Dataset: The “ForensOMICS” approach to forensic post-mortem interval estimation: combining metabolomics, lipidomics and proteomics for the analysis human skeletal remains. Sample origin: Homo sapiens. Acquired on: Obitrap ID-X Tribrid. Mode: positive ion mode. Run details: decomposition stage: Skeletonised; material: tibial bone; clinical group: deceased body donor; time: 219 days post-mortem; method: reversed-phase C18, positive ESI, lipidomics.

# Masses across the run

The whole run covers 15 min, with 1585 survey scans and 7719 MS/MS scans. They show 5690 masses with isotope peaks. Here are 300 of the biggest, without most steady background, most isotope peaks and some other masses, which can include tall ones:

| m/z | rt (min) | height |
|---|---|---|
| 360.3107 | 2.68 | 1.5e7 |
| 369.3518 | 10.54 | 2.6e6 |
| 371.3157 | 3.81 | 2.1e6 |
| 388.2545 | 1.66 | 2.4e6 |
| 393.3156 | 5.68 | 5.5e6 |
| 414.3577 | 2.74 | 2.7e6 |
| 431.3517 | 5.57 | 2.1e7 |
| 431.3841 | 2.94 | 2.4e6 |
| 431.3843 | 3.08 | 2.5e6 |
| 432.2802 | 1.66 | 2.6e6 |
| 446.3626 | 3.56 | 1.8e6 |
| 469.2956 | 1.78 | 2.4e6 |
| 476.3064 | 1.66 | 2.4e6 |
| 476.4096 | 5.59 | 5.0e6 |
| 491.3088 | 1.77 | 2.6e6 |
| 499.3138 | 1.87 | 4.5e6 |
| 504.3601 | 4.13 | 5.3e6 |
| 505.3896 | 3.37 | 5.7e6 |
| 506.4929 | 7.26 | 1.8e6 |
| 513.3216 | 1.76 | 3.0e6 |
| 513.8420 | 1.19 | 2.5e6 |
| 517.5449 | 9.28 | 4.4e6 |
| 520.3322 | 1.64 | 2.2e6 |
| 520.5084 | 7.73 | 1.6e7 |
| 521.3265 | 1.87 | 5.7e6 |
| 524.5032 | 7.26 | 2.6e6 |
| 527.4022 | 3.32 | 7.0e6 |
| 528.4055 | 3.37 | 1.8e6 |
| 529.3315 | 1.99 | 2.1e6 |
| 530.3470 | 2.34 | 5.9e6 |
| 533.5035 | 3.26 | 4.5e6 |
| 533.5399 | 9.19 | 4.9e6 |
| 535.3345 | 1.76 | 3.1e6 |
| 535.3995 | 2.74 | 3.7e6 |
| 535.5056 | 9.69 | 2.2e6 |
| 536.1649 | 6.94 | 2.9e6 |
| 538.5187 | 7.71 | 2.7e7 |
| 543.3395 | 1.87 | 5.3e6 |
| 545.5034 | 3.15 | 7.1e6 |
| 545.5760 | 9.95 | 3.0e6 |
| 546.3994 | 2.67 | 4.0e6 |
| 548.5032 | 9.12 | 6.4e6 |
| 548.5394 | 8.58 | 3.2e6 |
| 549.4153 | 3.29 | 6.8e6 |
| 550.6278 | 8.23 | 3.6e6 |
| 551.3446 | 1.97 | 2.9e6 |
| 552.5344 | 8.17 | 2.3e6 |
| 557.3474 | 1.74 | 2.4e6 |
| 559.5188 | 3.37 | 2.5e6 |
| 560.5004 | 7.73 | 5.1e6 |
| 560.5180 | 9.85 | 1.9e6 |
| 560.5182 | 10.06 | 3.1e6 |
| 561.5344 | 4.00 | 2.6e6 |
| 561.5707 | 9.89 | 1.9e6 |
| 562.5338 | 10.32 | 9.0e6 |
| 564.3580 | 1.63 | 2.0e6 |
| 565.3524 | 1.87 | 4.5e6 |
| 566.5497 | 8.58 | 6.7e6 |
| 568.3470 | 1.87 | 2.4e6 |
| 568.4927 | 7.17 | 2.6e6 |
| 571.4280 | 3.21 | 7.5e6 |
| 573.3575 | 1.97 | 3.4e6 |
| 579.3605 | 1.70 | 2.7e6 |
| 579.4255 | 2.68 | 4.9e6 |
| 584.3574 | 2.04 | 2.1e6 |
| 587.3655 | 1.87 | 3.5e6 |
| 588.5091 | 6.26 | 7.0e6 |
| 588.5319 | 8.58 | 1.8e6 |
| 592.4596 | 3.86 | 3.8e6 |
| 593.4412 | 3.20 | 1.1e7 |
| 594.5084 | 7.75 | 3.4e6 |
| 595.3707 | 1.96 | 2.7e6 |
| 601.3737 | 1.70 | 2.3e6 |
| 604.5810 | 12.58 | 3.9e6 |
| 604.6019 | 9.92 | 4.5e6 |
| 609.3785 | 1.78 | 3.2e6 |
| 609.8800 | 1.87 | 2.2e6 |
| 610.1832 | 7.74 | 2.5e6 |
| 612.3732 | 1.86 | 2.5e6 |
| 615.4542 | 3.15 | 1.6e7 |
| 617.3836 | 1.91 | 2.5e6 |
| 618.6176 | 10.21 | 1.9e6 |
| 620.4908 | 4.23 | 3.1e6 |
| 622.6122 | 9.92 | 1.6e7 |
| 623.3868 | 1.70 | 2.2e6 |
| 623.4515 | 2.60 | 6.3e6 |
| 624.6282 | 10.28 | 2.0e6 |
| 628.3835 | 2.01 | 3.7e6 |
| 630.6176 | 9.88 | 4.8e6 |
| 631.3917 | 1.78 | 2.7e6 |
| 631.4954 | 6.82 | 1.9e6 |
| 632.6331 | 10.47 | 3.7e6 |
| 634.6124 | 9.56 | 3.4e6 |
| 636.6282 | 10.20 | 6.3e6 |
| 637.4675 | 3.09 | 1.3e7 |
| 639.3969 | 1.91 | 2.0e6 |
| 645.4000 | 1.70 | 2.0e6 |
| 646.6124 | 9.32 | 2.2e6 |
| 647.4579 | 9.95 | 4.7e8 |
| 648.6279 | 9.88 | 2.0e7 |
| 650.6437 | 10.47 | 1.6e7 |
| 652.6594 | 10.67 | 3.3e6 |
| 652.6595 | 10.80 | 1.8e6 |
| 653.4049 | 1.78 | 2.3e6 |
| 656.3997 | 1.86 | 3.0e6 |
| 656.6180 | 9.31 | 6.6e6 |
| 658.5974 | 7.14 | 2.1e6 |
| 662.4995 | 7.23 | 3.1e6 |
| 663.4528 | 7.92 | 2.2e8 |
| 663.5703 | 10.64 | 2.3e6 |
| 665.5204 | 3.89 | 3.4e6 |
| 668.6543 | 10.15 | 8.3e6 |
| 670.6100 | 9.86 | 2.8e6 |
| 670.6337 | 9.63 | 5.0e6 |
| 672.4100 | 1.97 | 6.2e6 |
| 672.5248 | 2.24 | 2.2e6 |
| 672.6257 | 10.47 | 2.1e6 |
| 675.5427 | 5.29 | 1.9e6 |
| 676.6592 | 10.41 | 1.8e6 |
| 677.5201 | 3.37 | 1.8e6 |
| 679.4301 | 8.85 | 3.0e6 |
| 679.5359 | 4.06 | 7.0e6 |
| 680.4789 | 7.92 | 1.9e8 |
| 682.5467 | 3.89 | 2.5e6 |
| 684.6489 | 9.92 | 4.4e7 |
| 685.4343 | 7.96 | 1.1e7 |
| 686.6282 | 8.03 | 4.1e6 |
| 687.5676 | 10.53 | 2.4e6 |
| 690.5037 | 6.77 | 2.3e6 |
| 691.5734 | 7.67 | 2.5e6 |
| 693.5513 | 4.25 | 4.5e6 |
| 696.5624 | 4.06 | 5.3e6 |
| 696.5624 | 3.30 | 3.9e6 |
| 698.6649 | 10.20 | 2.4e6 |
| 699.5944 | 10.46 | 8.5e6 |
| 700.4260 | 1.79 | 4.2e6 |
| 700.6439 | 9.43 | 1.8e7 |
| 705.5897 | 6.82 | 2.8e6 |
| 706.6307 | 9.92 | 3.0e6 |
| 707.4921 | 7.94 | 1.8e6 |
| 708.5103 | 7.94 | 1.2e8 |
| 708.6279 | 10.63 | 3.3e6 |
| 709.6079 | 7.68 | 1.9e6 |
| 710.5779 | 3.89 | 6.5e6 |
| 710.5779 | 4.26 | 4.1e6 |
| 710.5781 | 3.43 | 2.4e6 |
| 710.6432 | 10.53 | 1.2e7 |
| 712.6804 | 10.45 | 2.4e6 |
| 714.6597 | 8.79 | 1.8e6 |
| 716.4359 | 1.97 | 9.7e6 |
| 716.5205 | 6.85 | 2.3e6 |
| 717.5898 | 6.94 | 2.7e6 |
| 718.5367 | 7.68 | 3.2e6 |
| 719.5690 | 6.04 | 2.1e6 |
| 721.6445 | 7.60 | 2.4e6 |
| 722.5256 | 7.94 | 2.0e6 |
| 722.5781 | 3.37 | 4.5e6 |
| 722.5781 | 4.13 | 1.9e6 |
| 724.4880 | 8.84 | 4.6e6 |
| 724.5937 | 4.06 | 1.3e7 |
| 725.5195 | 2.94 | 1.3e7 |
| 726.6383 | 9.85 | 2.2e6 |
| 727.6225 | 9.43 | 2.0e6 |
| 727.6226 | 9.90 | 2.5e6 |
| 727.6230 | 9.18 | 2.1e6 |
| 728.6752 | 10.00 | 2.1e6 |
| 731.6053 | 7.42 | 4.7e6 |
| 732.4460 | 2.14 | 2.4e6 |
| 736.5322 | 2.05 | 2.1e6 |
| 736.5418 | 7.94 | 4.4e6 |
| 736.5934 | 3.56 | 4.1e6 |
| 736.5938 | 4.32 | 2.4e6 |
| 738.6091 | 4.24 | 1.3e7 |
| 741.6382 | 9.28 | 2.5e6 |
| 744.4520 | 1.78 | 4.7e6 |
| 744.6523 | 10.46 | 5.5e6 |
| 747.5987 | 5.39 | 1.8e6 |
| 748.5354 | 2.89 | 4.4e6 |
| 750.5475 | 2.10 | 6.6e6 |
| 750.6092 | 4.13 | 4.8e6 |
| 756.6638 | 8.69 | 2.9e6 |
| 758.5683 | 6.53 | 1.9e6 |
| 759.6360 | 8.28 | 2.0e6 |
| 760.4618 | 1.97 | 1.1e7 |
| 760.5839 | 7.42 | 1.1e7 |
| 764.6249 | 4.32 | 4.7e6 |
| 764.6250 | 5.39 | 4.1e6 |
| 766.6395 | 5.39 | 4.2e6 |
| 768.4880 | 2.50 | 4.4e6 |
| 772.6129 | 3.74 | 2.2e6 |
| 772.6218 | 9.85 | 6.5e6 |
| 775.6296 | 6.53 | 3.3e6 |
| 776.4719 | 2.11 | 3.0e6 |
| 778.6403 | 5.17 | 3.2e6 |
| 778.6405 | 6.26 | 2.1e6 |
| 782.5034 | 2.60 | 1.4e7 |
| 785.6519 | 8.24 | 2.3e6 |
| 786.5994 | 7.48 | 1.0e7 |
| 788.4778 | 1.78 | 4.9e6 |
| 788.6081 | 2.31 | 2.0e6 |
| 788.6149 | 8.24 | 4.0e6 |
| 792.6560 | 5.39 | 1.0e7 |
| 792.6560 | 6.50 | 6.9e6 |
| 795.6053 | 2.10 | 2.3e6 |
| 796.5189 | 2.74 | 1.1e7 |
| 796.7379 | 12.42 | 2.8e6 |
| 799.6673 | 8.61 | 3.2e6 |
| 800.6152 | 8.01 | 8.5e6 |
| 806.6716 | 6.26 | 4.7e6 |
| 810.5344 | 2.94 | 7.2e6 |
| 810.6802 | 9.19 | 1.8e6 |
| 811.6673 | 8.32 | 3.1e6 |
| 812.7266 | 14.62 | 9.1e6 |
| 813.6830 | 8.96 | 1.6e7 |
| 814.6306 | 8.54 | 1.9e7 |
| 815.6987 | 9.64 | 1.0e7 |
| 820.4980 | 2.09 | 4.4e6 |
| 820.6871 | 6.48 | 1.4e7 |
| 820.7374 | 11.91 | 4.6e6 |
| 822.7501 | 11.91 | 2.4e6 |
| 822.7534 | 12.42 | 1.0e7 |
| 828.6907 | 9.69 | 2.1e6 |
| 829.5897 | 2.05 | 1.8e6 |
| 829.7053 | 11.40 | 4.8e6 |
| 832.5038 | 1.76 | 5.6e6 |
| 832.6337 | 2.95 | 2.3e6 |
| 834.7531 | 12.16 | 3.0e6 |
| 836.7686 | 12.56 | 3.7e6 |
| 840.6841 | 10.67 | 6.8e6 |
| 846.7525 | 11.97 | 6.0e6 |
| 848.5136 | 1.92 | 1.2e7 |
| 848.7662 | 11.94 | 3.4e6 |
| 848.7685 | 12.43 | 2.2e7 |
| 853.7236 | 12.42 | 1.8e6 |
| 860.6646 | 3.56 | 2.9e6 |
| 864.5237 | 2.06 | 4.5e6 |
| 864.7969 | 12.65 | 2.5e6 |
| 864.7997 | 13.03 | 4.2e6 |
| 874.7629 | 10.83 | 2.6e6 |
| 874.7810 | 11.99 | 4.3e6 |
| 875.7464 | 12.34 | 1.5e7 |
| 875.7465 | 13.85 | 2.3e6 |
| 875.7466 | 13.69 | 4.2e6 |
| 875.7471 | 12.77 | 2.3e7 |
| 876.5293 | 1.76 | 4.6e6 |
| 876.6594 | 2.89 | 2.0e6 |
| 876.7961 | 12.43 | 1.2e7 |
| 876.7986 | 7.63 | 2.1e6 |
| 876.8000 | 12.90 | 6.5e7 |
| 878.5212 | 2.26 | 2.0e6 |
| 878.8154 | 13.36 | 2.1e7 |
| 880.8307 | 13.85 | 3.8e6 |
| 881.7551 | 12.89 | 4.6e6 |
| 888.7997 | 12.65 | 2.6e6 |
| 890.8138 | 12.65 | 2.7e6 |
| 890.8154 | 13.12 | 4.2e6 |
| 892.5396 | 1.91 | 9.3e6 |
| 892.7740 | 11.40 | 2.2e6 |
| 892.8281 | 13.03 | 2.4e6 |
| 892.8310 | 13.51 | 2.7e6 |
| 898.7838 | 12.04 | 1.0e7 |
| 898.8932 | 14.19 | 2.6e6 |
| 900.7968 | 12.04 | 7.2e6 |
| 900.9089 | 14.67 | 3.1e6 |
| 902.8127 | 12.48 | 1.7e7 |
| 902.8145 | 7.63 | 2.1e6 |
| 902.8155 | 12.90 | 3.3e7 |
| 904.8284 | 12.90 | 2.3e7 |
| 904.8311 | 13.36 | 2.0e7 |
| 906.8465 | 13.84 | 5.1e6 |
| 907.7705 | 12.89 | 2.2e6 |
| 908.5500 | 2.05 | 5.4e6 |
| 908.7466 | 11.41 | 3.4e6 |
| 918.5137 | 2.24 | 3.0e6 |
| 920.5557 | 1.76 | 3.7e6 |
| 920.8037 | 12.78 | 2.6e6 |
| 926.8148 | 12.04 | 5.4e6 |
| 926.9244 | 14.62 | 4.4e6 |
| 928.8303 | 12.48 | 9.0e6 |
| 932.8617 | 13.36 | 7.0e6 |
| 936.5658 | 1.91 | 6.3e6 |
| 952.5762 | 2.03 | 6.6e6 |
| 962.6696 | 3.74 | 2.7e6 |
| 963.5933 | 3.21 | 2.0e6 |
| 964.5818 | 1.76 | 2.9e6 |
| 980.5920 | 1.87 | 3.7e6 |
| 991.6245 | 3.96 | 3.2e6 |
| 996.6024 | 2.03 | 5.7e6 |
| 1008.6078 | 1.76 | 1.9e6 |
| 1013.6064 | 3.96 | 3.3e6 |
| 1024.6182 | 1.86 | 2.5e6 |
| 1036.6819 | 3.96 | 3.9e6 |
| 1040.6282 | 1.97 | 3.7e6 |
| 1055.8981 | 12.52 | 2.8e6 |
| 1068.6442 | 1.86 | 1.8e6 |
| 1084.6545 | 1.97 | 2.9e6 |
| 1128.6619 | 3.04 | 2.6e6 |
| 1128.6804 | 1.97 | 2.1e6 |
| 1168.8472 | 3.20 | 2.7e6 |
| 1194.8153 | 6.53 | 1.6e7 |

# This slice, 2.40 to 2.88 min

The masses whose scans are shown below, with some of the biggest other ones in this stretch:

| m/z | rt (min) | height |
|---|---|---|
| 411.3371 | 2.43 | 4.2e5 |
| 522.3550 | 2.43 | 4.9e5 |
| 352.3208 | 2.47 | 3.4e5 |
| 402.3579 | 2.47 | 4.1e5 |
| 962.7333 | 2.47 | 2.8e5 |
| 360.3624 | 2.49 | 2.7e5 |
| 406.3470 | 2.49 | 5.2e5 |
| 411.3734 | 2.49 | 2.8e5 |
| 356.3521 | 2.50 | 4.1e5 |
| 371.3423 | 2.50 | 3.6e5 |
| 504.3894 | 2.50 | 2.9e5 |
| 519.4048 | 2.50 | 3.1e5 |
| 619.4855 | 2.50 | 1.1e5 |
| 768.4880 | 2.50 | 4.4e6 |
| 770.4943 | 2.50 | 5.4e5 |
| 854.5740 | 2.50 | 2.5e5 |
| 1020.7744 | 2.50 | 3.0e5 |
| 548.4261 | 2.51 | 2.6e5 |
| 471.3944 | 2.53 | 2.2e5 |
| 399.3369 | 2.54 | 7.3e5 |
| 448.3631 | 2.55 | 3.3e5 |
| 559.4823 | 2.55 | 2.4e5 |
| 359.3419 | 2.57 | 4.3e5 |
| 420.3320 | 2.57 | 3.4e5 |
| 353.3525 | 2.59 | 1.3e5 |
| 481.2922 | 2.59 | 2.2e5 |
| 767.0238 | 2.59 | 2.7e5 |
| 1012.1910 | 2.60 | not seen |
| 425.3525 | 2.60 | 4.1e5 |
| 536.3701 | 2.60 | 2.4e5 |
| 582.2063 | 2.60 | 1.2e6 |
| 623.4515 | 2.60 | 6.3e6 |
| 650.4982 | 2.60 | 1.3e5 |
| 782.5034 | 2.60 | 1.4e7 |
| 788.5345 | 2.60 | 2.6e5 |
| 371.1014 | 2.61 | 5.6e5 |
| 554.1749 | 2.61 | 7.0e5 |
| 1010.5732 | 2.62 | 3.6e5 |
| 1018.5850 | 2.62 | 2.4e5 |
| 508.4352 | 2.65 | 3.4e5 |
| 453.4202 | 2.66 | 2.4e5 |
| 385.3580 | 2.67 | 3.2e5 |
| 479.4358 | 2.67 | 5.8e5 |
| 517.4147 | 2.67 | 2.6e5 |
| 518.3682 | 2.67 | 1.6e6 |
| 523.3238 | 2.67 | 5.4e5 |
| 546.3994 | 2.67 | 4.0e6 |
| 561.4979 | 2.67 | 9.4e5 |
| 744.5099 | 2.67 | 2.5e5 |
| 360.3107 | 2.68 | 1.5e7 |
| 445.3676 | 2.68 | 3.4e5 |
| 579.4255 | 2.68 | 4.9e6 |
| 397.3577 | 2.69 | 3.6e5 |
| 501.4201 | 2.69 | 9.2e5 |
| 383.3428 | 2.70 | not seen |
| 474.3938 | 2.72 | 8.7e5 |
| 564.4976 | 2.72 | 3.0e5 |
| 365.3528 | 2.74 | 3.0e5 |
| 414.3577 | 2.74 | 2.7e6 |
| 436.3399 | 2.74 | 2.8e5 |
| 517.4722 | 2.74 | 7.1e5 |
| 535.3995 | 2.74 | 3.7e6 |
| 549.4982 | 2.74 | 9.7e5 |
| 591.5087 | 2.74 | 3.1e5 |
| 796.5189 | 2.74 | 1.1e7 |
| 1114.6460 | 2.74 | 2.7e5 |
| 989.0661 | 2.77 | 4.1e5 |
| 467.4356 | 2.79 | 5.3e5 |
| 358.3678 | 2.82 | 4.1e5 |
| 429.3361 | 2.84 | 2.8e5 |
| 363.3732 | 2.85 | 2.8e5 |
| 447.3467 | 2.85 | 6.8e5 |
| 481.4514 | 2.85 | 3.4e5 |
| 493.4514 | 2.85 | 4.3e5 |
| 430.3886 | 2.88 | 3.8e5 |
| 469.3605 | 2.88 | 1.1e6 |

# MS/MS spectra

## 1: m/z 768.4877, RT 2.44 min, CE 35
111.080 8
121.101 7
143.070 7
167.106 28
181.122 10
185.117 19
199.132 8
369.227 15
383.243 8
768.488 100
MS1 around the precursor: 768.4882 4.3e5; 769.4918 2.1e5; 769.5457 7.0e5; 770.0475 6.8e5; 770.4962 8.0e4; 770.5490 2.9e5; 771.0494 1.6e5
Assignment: [M+NH4]+ of Monactin (C41H66O12); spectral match. CCC1CC2CCC(O2)C(C)C(=O)OC(C)CC2CCC(O2)C(C)C(=O)OC(C)CC2CCC(O2)C(C)C(=O)OC(C)CC2CCC(O2)C(C)C(=O)O1. Compound class: Phenylpropanoids and polyketides > Macrolides and analogues.
Assigned peaks:
  111.080: C7H11O+
  121.101: C9H13+
  143.070: C7H11O3+
  167.106: C10H15O2+
  181.122: C11H17O2+
  185.117: C10H17O3+
  199.132: C11H19O3+
  369.227: C20H33O6+
  383.243: C21H35O6+
  768.488: precursor

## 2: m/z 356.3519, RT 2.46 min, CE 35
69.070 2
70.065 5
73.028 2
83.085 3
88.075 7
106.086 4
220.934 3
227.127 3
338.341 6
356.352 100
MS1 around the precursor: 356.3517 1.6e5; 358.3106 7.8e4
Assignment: Ion formula C22H46NO2+; adduct and structure open. This scan alone may not settle the call. (p = 0.90).
Assigned peaks:
  69.070: C5H9+
  70.065: C4H8N+
  73.028: C3H5O2+
  83.085: C6H11+
  88.075: C4H10NO+
  106.086: C4H12NO2+
  338.341: C22H44NO+ loss of H2O
  356.352: precursor

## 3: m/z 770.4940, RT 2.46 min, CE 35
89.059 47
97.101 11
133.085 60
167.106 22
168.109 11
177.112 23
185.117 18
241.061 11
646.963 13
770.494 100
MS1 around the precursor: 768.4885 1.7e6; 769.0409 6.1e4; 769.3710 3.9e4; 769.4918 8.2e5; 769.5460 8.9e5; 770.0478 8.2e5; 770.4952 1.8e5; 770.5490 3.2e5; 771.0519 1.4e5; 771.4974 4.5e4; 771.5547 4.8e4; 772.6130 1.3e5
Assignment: [M+NH4]+ of C41H66O12, probably Monactin, CCC1CC2CCC(O2)C(C)C(=O)OC(C)CC2CCC(O2)C(C)C(=O)OC(C)CC2CCC(O2)C(C)C(=O)OC(C)CC2CCC(O2)C(C)C(=O)O1. What was isolated is the M+2 isotope of that ion. (p = 0.72) The spectrum may be mixed.

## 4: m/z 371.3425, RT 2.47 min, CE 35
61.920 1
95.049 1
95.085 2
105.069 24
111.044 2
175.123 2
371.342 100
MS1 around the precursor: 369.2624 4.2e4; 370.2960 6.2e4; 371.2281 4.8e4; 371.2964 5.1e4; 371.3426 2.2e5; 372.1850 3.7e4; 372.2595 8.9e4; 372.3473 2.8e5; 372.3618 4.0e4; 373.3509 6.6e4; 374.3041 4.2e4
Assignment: By mass alone: 111.044 C6H7O2+, 105.069 C8H9+, 95.085 C7H11+, 95.049 C6H7O+. Formula: undetermined. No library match.

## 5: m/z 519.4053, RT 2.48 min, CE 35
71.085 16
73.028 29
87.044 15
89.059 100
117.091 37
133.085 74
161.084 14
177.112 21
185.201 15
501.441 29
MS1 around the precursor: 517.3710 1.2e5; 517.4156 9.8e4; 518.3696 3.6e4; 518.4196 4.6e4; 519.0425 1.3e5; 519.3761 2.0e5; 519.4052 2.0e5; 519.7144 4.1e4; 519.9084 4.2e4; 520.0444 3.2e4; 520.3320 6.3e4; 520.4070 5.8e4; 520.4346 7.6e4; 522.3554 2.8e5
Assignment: By mass alone: 117.091 C6H13O2+, 89.059 C4H9O2+, 87.044 C4H7O2+, 73.028 C3H5O2+, 71.085 C5H11+. Formula: undetermined. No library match. The spectrum may be mixed.

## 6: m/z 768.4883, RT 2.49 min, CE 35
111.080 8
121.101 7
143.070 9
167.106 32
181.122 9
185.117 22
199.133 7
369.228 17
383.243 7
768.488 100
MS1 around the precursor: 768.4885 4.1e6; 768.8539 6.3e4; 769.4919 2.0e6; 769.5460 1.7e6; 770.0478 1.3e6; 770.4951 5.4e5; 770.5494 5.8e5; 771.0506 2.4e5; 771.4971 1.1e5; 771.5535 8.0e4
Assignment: Ion formula C41H70NO12+; adduct and structure open. (p = 1.00). Likely class: Macrolides and analogues.
Assigned peaks:
  111.080: C7H11O+
  121.101: C9H13+
  143.070: C7H11O3+
  167.106: C10H15O2+
  181.122: C11H17O2+
  185.117: C10H17O3+
  199.133: C11H19O3+
  369.228: C23H31NO3+•
  383.243: C24H33NO3+•
  768.488: precursor

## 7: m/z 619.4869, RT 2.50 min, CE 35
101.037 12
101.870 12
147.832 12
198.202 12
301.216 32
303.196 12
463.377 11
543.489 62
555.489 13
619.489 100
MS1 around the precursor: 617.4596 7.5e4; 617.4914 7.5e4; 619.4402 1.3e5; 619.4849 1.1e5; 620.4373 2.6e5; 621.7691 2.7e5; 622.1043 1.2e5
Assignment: Ion formula probably C36H68NaO6+. This scan alone may not settle the call. The spectrum may be mixed.

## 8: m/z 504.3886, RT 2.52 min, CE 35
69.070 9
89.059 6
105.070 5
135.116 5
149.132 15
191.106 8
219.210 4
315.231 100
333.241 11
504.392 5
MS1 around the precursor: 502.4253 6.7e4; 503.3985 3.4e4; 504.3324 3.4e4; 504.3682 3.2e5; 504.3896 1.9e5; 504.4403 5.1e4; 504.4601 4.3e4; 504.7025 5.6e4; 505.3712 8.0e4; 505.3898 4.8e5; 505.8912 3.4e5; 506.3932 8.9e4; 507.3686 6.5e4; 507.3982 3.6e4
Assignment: By mass alone: 149.132 C11H17+, 89.059 C4H9O2+, 69.070 C5H9+. Formula: undetermined. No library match. The spectrum may be mixed.

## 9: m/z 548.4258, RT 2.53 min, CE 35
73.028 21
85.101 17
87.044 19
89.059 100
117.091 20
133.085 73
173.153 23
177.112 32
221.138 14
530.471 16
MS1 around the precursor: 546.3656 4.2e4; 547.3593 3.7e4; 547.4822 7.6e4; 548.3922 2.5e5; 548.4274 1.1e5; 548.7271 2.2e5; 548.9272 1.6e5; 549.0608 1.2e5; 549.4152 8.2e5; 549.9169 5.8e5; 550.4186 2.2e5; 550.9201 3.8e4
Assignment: By mass alone: 173.153 C10H21O2+, 117.091 C6H13O2+, 89.059 C4H9O2+, 87.044 C4H7O2+, 85.101 C6H13+, 73.028 C3H5O2+. Formula: undetermined. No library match. The spectrum may be mixed.

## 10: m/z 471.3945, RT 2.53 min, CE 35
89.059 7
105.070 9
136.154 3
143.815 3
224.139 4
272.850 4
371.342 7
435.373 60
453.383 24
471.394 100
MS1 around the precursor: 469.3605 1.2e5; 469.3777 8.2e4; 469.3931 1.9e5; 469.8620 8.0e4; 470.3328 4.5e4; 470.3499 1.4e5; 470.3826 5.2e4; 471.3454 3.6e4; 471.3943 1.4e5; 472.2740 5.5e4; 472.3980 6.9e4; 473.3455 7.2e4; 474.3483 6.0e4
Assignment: Neutral losses: H2O to 453.383, 2 H2O to 435.373. By mass alone: 105.070 C8H9+, 89.059 C4H9O2+. Formula: undetermined. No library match.

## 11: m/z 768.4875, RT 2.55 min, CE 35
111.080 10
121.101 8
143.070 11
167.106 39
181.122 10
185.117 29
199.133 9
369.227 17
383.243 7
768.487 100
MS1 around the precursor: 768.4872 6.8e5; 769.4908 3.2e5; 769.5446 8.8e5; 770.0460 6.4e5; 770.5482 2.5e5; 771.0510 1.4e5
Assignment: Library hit: Monactin; C41H66O12; [M+NH4]+; CCC1CC2CCC(O2)C(C)C(=O)OC(C)CC2CCC(O2)C(C)C(=O)OC(C)CC2CCC(O2)C(C)C(=O)OC(C)CC2CCC(O2)C(C)C(=O)O1. Belongs to Phenylpropanoids and polyketides > Macrolides and analogues.
Assigned peaks:
  111.080: C7H11O+
  121.101: C9H13+
  143.070: C7H11O3+
  167.106: C10H15O2+
  181.122: C11H17O2+
  185.117: C10H17O3+
  199.133: C11H19O3+
  369.227: C20H33O6+
  383.243: C21H35O6+
  768.487: precursor

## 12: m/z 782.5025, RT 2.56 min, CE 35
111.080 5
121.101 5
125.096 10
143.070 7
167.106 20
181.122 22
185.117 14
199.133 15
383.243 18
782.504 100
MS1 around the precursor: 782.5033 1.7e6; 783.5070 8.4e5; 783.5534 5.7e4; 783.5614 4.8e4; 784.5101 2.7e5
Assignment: Ion formula C42H72NO12+; adduct and structure open. (p = 1.00). Likely class: Macrolides and analogues.
Assigned peaks:
  111.080: C7H11O+
  121.101: C9H13+
  125.096: C8H13O+
  143.070: C7H11O3+
  167.106: C10H15O2+
  181.122: C11H17O2+
  185.117: C10H17O3+
  199.133: C11H19O3+
  383.243: C24H33NO3+•
  782.504: precursor

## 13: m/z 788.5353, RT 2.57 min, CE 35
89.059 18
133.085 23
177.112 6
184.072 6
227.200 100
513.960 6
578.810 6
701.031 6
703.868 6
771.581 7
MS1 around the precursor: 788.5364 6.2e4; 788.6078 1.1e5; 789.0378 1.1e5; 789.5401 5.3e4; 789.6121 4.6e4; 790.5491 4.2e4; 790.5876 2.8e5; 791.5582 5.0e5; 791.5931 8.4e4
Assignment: Ion formula C38H78NO15+; adduct and structure open. (p = 0.93).
Chance of each structure for C38H74O15 [M+NH4]+:
  CCCCCCCCCCCC(=O)OCCOCCOCCOCCOCCOCCOCCOCCOCCOCCOCCOCCOC(C)=O, p=13%
  CCCCCCCCCCCC(=O)OCCOCCOCCOCCOCCOCCOCCOCCOCCOCCOCCOCCC(=O)OC, p=6%
  not listed, p=81%
Assigned peaks:
  89.059: C4H9O2+
  177.112: C8H17O4+
  227.200: C14H27O2+

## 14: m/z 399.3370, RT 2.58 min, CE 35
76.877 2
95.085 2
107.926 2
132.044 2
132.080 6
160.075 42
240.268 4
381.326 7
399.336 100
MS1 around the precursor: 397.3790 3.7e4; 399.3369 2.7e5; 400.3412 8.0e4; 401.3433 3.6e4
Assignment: Ion C26H43N2O+; neutral C26H42N2O, RDBE 7; structure open.
Assigned peaks:
  95.085: C7H11+
  132.044: C8H6NO+
  132.080: C9H10N+
  160.075: C10H10NO+
  240.268: C16H34N+
  381.326: C26H41N2+ loss of H2O
  399.336: precursor

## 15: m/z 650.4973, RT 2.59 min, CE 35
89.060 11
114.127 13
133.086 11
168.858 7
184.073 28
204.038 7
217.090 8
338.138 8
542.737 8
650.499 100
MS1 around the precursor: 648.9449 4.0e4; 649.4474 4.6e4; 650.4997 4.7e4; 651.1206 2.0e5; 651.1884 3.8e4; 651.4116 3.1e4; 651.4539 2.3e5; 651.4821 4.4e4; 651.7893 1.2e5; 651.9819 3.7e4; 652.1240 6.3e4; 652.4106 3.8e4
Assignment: By mass alone: 114.127 C7H16N+, 89.060 C4H9O2+. Formula: undetermined. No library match. The spectrum may be mixed.

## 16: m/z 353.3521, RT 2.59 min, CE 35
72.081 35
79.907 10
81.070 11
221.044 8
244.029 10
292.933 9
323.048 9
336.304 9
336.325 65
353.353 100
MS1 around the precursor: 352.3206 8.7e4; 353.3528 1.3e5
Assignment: Ion formula C22H45N2O+; adduct and structure open. (p = 0.95).
Assigned peaks:
  72.081: C4H10N+
  81.070: C6H9+
  336.325: C22H42NO+ loss of NH3
  353.353: precursor

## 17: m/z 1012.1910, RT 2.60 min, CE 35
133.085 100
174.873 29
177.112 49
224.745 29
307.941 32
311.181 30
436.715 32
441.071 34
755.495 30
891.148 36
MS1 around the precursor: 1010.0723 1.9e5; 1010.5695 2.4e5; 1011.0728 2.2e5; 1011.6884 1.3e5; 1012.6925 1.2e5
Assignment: Formula: undetermined. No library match.

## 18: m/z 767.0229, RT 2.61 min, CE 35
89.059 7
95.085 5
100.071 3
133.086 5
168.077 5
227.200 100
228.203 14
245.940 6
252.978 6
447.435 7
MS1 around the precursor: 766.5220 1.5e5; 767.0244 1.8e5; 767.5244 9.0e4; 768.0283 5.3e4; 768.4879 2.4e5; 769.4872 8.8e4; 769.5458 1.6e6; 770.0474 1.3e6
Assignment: By mass alone: 89.059 C4H9O2+. Formula: undetermined. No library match. The spectrum may be mixed.

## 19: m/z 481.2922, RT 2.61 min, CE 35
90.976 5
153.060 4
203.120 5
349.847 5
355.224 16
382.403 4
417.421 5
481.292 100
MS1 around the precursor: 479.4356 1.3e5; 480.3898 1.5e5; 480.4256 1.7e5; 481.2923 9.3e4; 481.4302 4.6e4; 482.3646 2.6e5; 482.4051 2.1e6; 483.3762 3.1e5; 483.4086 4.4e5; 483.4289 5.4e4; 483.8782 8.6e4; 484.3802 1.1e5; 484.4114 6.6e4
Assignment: Ion formula C30H41O5+; adduct and structure open. Possibly formed in the source.

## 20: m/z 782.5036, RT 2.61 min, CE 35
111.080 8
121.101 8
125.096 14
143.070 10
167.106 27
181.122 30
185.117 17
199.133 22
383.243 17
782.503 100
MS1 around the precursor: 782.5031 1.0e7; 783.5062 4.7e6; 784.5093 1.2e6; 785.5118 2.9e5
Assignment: Ion formula C42H72NO12+; adduct and structure open. (p = 1.00). Likely class: Macrolides and analogues.
Assigned peaks:
  111.080: C7H11O+
  121.101: C9H13+
  125.096: C8H13O+
  143.070: C7H11O3+
  167.106: C10H15O2+
  181.122: C11H17O2+
  185.117: C10H17O3+
  199.133: C11H19O3+
  383.243: C24H33NO3+•
  782.503: precursor

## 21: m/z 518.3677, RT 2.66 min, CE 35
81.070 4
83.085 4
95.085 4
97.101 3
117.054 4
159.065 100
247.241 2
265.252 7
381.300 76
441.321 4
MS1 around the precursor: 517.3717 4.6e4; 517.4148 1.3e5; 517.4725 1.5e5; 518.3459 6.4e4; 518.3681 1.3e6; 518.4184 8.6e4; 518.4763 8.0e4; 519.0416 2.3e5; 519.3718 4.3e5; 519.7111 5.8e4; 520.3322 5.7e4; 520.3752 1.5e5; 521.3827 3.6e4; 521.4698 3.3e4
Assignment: C27H52NO8+; most likely C27H48O8 as [M+NH4]+. No structure assigned. (p = 1.00).
Chance of each structure for C27H48O8 [M+NH4]+:
  2,3-diacetyloxypropyl 12-acetyloxyoctadecanoate, CCCCCCC(CCCCCCCCCCC(=O)OCC(COC(C)=O)OC(C)=O)OC(C)=O, p=45%
  1,3-diacetyloxypropan-2-yl 12-acetyloxyoctadecanoate, CCCCCCC(CCCCCCCCCCC(=O)OC(COC(C)=O)COC(C)=O)OC(C)=O, p=7%
  CCCCCCCC(CCCCCCCCCC(=O)OCC(COC(C)=O)OC(C)=O)OC(C)=O, p=6%
  2,3-diacetyloxypropyl 9-acetyloxyoctadecanoate, CCCCCCCCCC(CCCCCCCC(=O)OCC(COC(C)=O)OC(C)=O)OC(C)=O, p=4%
  1,3-diacetyloxypropan-2-yl 10-acetyloxyoctadecanoate, CCCCCCCCC(CCCCCCCCC(=O)OC(COC(C)=O)COC(C)=O)OC(C)=O, p=3%
  not listed, p=35%
Assigned peaks:
  83.085: C6H11+
  95.085: C7H11+
  159.065: C7H11O4+
  265.252: C18H33O+
  381.300: C23H41O4+

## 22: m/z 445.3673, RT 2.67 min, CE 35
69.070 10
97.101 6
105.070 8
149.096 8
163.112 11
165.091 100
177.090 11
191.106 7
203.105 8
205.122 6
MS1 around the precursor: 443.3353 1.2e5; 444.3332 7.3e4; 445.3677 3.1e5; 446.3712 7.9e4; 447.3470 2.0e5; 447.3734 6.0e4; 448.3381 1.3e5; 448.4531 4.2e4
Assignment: Ion formula probably C29H49O3+. (p = 0.66). Likely class: Prenol lipids.
Assigned peaks:
  69.070: C5H9+
  97.101: C7H13+
  105.070: C8H9+
  149.096: C10H13O+
  163.112: C11H15O+
  165.091: C10H13O2+
  177.090: C11H13O2+
  191.106: C12H15O2+
  203.105: C13H15O2+
  205.122: C13H17O2+

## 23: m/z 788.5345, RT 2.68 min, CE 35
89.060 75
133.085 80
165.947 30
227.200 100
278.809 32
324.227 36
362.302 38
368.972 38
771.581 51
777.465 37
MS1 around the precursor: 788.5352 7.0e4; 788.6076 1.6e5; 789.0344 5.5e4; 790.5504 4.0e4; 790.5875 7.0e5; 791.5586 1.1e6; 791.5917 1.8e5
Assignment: Ion formula C38H78NO15+; adduct and structure open. This scan alone may not settle the call. The spectrum may be mixed.

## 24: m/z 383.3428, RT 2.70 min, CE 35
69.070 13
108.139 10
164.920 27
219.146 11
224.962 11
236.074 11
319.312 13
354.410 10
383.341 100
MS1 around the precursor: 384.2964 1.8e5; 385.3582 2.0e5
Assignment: Ion formula probably C26H43N2+. This scan alone may not settle the call.

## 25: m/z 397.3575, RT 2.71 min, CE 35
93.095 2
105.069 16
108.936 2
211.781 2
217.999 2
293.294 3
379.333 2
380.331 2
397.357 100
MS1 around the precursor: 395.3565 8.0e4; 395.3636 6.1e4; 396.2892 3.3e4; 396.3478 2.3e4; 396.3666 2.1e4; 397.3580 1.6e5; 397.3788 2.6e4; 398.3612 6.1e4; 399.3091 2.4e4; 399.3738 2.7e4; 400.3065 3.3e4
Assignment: Ion formula probably C27H45N2+. (p = 0.82).
Assigned peaks:
  105.069: C8H9+
  293.294: C19H37N2+
  380.331: C27H42N+ loss of NH3
  397.357: precursor

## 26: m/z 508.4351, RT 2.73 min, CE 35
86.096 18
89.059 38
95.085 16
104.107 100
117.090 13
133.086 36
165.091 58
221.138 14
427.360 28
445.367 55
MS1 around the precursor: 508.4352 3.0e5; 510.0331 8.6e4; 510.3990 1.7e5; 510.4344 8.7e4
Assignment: Ion formula probably C31H58NO4+. (p = 0.51).
Assigned peaks:
  95.085: C7H11+
  117.090: C6H13O2+
  165.091: C10H13O2+
  445.367: C29H49O3+

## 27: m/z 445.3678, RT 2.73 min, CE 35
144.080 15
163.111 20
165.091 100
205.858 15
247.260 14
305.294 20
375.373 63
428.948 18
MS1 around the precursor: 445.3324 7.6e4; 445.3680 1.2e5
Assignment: Appears at about the same time as scan 26, whose fragments include this mass, so it may be a piece formed before the scan. From this scan alone: Ion formula C29H49O3+; adduct and structure open. This scan alone may not settle the call.

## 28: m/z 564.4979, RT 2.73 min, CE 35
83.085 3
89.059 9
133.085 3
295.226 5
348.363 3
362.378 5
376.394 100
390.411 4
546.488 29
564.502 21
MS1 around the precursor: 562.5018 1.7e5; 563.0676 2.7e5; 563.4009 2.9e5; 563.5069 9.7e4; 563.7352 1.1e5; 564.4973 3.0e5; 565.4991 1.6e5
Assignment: Ion formula probably C35H66NO4+. (p = 0.78).
Assigned peaks:
  295.226: C18H31O3+
  362.378: C25H48N+
  376.394: C26H50N+
  546.488: C35H64NO3+ loss of H2O
  564.502: precursor

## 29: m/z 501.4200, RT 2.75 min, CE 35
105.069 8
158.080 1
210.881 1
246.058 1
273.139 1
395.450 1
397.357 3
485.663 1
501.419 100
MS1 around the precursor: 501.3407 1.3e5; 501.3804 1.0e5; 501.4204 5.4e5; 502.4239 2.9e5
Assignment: By mass alone: 105.069 C8H9+. Formula: undetermined. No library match.

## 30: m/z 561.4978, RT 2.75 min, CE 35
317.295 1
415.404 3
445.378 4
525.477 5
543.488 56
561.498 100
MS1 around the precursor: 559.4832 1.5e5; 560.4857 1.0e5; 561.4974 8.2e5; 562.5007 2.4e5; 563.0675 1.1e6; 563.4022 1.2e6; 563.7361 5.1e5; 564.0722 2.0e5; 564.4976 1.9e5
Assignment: C35H65N2O3+; most likely C35H64N2O3 as [M+H]+. No structure assigned. (p = 0.72).
Chance of each structure for C35H64N2O3 [M+H]+:
  CCCCCCCCCCCCC(O)C1CCC(C(O)CCCCCCCCCCCCCc2ncccn2)O1 (in silico), p=10%
  CCCCCCCCCCCCCC(O)C1CCC(C(O)CCCCCCCCCCCCc2ncccn2)O1 (in silico), p=3%
  not listed, p=87%
Assigned peaks:
  415.404: C28H51N2+
  445.378: C28H49N2O2+
  525.477: C35H61N2O+ loss of 2 H2O
  543.488: C35H63N2O2+ loss of H2O
  561.498: precursor

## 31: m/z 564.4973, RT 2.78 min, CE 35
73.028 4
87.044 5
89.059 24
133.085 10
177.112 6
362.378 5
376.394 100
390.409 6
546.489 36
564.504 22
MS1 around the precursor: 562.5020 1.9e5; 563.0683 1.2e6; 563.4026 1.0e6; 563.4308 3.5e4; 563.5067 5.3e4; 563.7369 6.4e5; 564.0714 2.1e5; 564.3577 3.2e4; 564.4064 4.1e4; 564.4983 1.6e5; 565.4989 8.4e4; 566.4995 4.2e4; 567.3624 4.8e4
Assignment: Ion formula probably C35H66NO4+. (p = 0.78) The spectrum may be mixed.
Assigned peaks:
  73.028: C3H5O2+
  87.044: C4H7O2+
  376.394: C26H50N+
  390.409: C27H52N+

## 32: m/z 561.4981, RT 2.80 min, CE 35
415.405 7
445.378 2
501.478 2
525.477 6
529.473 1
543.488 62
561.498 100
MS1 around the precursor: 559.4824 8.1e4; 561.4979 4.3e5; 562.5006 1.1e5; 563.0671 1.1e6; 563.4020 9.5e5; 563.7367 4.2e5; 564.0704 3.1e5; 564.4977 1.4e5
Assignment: C35H65N2O3+; most likely C35H64N2O3 as [M+H]+. No structure assigned. (p = 0.72).
Chance of each structure for C35H64N2O3 [M+H]+:
  CCCCCCCCCCCCC(O)C1CCC(C(O)CCCCCCCCCCCCCc2ncccn2)O1 (in silico), p=10%
  CCCCCCCCCCCCCC(O)C1CCC(C(O)CCCCCCCCCCCCc2ncccn2)O1 (in silico), p=3%
  not listed, p=87%
Assigned peaks:
  415.405: C28H51N2+
  525.477: C35H61N2O+ loss of 2 H2O
  543.488: C35H63N2O2+ loss of H2O
  561.498: precursor

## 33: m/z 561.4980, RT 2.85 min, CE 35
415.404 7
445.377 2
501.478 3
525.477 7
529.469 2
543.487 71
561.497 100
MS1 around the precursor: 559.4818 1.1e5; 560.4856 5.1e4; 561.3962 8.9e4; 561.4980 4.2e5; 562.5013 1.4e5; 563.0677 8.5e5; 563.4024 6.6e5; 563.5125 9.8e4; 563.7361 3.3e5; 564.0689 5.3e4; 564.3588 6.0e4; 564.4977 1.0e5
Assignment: C35H65N2O3+; most likely C35H64N2O3 as [M+H]+. No structure assigned. (p = 0.71).
Chance of each structure for C35H64N2O3 [M+H]+:
  CCCCCCCCCCCCC(O)C1CCC(C(O)CCCCCCCCCCCCCc2ncccn2)O1 (in silico), p=10%
  CCCCCCCCCCCCCC(O)C1CCC(C(O)CCCCCCCCCCCCc2ncccn2)O1 (in silico), p=3%
  not listed, p=87%
Assigned peaks:
  415.404: C28H51N2+
  501.478: C33H61N2O+ loss of C2H4O2
  525.477: C35H61N2O+ loss of 2 H2O
  543.487: C35H63N2O2+ loss of H2O
  561.497: precursor

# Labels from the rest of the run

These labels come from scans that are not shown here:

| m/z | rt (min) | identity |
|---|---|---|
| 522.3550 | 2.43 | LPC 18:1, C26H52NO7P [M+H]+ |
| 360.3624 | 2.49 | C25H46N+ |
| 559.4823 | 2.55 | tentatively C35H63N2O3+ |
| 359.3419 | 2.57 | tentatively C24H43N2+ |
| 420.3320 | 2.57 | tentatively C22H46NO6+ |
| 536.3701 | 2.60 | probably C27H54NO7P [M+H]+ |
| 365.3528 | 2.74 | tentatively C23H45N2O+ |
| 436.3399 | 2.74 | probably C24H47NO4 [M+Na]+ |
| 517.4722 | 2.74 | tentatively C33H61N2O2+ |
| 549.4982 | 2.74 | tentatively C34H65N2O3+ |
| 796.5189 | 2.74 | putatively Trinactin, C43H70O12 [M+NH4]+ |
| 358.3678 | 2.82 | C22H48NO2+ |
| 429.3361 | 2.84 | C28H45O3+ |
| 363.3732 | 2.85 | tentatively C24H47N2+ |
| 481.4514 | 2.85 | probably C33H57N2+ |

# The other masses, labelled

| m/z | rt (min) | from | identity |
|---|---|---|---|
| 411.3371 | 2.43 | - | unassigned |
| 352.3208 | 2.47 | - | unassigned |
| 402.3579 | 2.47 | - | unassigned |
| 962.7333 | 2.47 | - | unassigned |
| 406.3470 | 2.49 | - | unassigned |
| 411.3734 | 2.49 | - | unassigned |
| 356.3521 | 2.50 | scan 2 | probably C22H46NO2+ |
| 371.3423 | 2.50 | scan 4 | unassigned |
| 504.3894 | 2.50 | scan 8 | unassigned |
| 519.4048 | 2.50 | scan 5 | unassigned |
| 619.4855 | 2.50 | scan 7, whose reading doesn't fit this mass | unassigned |
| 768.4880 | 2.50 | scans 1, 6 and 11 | putatively Monactin, C41H66O12 [M+NH4]+ |
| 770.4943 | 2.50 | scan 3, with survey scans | probably an isotope peak of 768.4880 |
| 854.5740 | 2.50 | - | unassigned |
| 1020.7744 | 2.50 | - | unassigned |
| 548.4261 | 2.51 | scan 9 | unassigned |
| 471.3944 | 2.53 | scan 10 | unassigned |
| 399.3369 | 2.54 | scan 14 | C26H43N2O+ |
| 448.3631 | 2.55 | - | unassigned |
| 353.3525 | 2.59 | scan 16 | C22H45N2O+ |
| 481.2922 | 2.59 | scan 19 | probably C30H41O5+ |
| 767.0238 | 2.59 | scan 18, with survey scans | probably an isotope peak of 766.5222 |
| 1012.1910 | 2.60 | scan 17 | unassigned |
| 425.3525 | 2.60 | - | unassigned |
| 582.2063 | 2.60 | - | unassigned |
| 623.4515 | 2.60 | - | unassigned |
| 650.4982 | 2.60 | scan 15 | unassigned |
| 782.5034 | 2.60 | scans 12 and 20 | C42H72NO12+ |
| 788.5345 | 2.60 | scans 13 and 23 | C38H78NO15+ |
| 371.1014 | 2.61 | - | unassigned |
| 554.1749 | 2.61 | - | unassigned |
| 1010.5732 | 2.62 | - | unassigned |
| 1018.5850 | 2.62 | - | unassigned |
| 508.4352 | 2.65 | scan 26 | tentatively C31H58NO4+ |
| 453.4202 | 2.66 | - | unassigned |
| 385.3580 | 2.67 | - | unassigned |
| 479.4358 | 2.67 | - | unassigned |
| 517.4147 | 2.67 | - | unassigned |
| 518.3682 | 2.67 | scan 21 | probably C27H48O8 [M+NH4]+ |
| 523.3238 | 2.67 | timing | probably [M+Na]+ of the molecule that gives 518.3682 (C27H48O8) |
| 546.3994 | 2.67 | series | probably a PEG-type polymer or detergent, one of a series with steps of C2H4O |
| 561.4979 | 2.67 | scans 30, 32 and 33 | probably C35H64N2O3 [M+H]+ |
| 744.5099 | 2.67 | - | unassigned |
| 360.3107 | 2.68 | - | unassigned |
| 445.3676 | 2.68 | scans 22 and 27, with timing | C29H49O3+, probably an in-source fragment of the molecule that gives 508.4352 (tentatively C31H58NO4+) |
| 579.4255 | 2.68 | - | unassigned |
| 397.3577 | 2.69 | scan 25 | tentatively C27H45N2+ |
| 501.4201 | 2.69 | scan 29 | unassigned |
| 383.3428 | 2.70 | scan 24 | tentatively C26H43N2+ (not in the survey scan, so doubtful) |
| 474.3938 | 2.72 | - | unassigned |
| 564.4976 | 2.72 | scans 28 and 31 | tentatively C35H66NO4+ |
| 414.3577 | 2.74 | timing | probably [M+H]+ of the molecule that gives 436.3399 (C24H47NO4) |
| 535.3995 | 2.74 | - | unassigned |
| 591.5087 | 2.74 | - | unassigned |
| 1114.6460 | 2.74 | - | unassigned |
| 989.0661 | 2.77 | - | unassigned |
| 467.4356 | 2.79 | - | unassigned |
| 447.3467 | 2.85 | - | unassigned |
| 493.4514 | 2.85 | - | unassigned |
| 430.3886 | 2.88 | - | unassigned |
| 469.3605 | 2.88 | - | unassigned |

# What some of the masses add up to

- At 2.67 min, 2 masses probably come from one molecule, C27H48O8: 518.3682 [M+NH4]+ and 523.3238 [M+Na]+.
- At 2.74 min, 2 masses probably come from one molecule, C24H47NO4: 436.3399 [M+Na]+ and 414.3577 [M+H]+.